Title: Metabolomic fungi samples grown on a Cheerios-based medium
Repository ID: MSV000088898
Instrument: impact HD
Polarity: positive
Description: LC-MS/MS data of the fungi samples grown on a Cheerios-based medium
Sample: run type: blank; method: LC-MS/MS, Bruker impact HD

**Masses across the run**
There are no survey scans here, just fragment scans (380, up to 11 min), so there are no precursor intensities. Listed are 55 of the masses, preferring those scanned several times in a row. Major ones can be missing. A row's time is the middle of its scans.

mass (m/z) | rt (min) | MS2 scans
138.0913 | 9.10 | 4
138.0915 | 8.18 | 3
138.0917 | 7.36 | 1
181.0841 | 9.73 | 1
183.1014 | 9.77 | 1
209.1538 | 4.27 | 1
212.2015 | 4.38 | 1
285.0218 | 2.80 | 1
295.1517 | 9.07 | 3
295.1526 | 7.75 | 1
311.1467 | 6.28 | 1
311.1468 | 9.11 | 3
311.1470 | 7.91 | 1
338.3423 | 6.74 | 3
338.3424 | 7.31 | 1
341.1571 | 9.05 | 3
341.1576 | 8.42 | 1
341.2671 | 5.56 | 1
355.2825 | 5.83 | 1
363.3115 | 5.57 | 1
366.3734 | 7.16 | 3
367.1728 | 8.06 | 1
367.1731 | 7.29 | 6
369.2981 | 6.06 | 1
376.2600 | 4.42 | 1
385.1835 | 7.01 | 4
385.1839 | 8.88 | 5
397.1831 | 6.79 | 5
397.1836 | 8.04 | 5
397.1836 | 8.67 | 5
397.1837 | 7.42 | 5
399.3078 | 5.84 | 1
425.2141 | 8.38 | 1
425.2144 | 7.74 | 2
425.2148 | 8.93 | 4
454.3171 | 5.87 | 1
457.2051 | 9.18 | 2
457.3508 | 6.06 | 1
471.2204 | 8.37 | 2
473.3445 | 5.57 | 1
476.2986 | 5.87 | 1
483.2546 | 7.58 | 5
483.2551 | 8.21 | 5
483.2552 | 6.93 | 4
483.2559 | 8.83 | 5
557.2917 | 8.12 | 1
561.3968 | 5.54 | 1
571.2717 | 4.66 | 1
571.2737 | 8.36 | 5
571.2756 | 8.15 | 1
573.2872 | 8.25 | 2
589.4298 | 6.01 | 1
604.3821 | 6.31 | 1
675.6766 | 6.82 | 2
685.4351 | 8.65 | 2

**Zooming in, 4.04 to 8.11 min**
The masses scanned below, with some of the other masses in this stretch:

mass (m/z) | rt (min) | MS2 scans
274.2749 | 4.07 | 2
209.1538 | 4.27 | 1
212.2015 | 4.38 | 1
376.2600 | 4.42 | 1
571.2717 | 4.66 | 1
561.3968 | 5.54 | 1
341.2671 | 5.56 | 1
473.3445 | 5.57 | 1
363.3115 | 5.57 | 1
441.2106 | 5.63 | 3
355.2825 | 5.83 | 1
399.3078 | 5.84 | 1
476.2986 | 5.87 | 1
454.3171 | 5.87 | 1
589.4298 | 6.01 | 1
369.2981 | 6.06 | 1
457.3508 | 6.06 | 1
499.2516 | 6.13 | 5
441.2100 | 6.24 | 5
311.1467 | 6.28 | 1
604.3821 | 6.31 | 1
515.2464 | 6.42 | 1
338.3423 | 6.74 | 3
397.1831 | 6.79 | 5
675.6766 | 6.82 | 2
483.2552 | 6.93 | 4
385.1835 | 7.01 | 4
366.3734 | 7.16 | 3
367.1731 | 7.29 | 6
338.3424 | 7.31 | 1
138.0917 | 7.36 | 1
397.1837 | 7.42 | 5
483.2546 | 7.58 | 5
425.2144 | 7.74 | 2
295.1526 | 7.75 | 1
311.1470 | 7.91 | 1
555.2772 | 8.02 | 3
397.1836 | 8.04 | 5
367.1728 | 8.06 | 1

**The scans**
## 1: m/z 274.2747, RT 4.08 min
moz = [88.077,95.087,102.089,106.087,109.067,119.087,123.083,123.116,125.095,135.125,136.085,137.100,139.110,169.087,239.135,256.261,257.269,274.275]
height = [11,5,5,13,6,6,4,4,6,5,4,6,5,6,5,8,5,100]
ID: Composition C16H36NO2+; not identified further.

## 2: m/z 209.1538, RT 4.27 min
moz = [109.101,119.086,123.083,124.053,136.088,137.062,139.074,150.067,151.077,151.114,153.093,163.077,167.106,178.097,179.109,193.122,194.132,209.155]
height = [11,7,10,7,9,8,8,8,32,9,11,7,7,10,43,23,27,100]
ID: Tentative composition C13H21O2+. This spectrum alone may not be enough to confirm it.

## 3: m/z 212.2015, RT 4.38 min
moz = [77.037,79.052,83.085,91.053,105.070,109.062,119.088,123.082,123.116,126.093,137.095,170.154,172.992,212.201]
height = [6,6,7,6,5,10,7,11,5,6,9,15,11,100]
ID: Likely formula C13H25NO ([M+H]+, ion C13H26NO+).

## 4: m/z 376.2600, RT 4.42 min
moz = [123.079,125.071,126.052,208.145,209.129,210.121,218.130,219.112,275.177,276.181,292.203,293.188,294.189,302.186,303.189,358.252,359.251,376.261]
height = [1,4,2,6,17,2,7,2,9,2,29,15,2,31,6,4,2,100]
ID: Tentatively CC(C)(C)C(=O)Nc1cc(NC(=O)C(C)(C)C)cc(NC(=O)C(C)(C)C)c1 (C21H33N3O3, [M+H]+). Likely class: Benzene and substituted derivatives.
Ranked candidates for C21H33N3O3 [M+H]+: 69% CC(C)(C)C(=O)Nc1cc(NC(=O)C(C)(C)C)cc(NC(=O)C(C)(C)C)c1; 31% something else
Peak formulas, by exact mass: 125.071 = C6H9N2O+; 209.129 = C11H17N2O2+; 219.112 = C12H15N2O2+; 275.177 = C16H23N2O2+; 302.186 = C17H24N3O2+ loss of C4H10O; 376.261 = C21H34N3O3+ (precursor)

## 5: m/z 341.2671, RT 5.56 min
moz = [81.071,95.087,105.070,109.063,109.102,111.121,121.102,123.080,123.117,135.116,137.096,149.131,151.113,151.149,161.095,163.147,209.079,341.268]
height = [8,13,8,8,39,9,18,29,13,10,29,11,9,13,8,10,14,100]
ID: Tentative composition C20H37O4+. A better scan would help confirm this.
Peak formulas, by exact mass: 81.071 = C6H9+; 105.070 = C8H9+; 109.102 = C8H13+; 123.117 = C9H15+; 135.116 = C10H15+; 137.096 = C9H13O+; 149.131 = C11H17+; 151.149 = C11H19+; 161.095 = C11H13O+; 163.147 = C12H19+; 341.268 = C20H37O4+ (precursor)

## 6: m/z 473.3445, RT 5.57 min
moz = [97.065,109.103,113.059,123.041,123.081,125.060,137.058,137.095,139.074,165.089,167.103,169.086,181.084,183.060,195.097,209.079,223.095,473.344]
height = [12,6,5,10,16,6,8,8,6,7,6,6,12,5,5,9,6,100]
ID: No formula scored well. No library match.

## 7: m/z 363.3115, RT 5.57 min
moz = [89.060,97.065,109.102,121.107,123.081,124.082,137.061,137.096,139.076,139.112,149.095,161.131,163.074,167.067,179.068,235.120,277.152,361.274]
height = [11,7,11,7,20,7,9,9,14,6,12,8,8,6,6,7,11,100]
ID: Small ions: 89.060 C4H9O2+. No formula scored well. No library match.

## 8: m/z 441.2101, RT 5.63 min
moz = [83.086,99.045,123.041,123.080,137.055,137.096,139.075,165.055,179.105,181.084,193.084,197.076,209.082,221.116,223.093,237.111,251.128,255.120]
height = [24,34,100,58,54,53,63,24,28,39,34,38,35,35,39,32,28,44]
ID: Tentative composition C20H34NaO9+. A better scan would help confirm this.
Peak formulas, by exact mass: 83.086 = C6H11+; 99.045 = C5H7O2+; 137.096 = C9H13O+; 139.075 = C8H11O2+; 165.055 = C9H9O3+; 221.116 = C13H17O3+; 223.093 = C10H16NaO4+; 251.128 = C14H19O4+

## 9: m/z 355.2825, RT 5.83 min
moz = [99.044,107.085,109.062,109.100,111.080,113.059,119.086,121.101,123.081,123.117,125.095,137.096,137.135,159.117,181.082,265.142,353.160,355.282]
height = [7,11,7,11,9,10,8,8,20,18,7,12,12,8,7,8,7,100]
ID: Tentative composition C21H39O4+.
Peak formulas, by exact mass: 99.044 = C5H7O2+; 107.085 = C8H11+; 109.100 = C8H13+; 111.080 = C7H11O+; 113.059 = C6H9O2+; 119.086 = C9H11+; 121.101 = C9H13+; 123.117 = C9H15+; 125.095 = C8H13O+; 137.096 = C9H13O+; 159.117 = C12H15+; 355.282 = C21H39O4+ (precursor)

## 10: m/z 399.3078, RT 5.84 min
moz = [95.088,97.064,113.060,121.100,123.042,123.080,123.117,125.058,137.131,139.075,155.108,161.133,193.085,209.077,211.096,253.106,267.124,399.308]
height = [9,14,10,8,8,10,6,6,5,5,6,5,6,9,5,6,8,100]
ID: Composition C21H44NaO5+; not identified further. Another ion of the same compound would help confirm this.

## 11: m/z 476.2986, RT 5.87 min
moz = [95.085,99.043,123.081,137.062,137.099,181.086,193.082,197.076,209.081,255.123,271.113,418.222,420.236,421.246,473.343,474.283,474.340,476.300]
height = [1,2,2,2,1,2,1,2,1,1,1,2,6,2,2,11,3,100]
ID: Tentative composition C25H43NNaO6+.
Peak formulas, by exact mass: 95.085 = C7H11+; 99.043 = C5H7O2+; 271.113 = C11H20NaO6+; 418.222 = C21H33NNaO6+ loss of C4H10; 420.236 = C21H35NNaO6+ loss of C4H8; 476.300 = C25H43NNaO6+ (precursor)

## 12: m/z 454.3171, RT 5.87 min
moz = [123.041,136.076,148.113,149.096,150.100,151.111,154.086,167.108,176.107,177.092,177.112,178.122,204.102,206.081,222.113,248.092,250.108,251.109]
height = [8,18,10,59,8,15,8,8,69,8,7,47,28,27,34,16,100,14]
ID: Tentative composition C25H44NO6+. Another ion of the same compound would help confirm this.
Peak formulas, by exact mass: 136.076 = C8H10NO+; 148.113 = C10H14N+; 149.096 = C10H13O+; 151.111 = C10H15O+; 154.086 = C8H12NO2+; 176.107 = C11H14NO+; 177.092 = C11H13O2+; 178.122 = C11H16NO+; 204.102 = C12H14NO2+; 206.081 = C11H12NO3+; 222.113 = C12H16NO3+; 248.092 = C13H14NO4+

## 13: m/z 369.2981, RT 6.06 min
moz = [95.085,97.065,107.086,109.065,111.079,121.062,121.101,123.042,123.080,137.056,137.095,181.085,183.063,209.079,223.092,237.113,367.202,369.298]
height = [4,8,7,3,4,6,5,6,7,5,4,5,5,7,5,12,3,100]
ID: Small ions: 121.101 C9H13+, 107.086 C8H11+. No formula scored well. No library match.

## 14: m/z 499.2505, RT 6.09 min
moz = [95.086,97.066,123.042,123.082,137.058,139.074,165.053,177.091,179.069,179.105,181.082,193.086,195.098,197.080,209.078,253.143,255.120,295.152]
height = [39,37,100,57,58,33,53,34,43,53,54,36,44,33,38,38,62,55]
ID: Tentative composition C23H40NaO10+.
Peak formulas, by exact mass: 95.086 = C7H11+; 139.074 = C8H11O2+; 165.053 = C7H10NaO3+; 177.091 = C11H13O2+; 179.105 = C11H15O2+; 253.143 = C14H21O4+

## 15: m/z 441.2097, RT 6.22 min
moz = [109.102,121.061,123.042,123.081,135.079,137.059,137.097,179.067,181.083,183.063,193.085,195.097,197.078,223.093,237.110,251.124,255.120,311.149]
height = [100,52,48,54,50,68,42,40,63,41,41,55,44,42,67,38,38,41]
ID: Likely formula C20H34O9 ([M+Na]+, ion C20H34NaO9+). A better scan would help confirm this.
Peak formulas, by exact mass: 109.102 = C8H13+; 135.079 = C9H11O+; 137.097 = C9H13O+; 223.093 = C10H16NaO4+; 251.124 = C12H20NaO4+; 311.149 = C16H23O6+

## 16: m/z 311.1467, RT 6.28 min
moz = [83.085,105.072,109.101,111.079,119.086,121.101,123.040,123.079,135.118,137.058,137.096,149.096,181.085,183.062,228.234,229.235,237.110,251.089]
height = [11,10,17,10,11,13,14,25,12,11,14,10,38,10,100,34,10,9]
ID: Tentative composition C14H24NaO6+.
Peak formulas, by exact mass: 83.085 = C6H11+; 109.101 = C8H13+; 111.079 = C5H12NaO+; 119.086 = C9H11+; 121.101 = C9H13+; 135.118 = C10H15+; 137.096 = C9H13O+; 149.096 = C10H13O+; 251.089 = C11H16NaO5+ loss of C3H8O

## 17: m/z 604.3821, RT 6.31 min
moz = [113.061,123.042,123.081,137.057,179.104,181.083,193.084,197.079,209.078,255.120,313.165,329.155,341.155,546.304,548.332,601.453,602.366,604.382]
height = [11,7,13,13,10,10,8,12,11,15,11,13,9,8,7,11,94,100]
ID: Small ions: 113.061 C6H9O2+. Formula candidates: C32H55NNaO8+, score 0.13. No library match.

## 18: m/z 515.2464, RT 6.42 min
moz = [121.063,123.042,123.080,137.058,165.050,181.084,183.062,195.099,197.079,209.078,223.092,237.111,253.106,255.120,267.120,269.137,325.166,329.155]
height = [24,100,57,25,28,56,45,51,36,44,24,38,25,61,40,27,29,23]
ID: Tentative composition C21H35N6O9+. This spectrum alone may not be enough to confirm it.

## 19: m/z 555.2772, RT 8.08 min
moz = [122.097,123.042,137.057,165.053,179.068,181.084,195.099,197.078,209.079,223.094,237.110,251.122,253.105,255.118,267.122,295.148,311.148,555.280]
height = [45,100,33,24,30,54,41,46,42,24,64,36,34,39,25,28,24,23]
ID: Likely formula C26H44O11 ([M+Na]+, ion C26H44NaO11+). A better scan would help confirm this.
Peak formulas, by exact mass: 295.148 = C23H19+; 555.280 = C26H44NaO11+ (precursor)

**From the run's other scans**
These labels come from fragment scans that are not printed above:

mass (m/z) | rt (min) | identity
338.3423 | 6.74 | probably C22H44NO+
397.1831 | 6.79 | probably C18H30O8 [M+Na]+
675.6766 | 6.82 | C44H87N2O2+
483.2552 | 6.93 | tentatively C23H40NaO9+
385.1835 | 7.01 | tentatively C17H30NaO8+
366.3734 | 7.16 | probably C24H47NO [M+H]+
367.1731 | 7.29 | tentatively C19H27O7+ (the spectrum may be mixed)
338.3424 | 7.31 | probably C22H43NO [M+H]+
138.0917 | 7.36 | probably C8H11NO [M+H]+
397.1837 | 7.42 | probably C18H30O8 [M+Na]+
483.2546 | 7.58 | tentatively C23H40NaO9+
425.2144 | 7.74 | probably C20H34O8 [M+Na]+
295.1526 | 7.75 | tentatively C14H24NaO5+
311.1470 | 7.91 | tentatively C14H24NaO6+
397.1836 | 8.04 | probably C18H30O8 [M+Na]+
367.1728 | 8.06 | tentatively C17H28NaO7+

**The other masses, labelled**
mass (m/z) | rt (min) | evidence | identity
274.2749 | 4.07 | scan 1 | probably C16H36NO2+
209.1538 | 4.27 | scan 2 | tentatively C13H21O2+
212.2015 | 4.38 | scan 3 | probably C13H25NO [M+H]+
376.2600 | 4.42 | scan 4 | tentatively CC(C)(C)C(=O)Nc1cc(NC(=O)C(C)(C)C)cc(NC(=O)C(C)(C)C)c1, C21H33N3O3 [M+H]+, usually a lab contaminant
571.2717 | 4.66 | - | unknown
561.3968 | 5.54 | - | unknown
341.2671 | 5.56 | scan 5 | tentatively C20H37O4+
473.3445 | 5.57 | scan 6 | unknown
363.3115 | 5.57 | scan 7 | unknown
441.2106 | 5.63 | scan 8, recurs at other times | tentatively C20H34NaO9+ (perhaps background, or a peak's tail)
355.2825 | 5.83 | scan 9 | tentatively C21H39O4+
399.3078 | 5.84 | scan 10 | probably C21H44NaO5+
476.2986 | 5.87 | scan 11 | tentatively C25H43NNaO6+
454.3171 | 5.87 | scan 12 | tentatively C25H44NO6+
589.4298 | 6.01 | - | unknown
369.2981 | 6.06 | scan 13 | unknown
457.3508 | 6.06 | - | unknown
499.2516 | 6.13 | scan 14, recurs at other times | tentatively C23H40NaO10+ (perhaps background, or a peak's tail)
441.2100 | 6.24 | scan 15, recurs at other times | probably C20H34O9 [M+Na]+ (perhaps background, or a peak's tail)
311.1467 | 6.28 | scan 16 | tentatively C14H24NaO6+
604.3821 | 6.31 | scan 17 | unknown
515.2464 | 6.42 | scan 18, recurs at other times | tentatively C21H35N6O9+ (perhaps background, or a peak's tail)
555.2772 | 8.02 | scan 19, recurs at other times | probably C26H44O11 [M+Na]+ (perhaps background, or a peak's tail)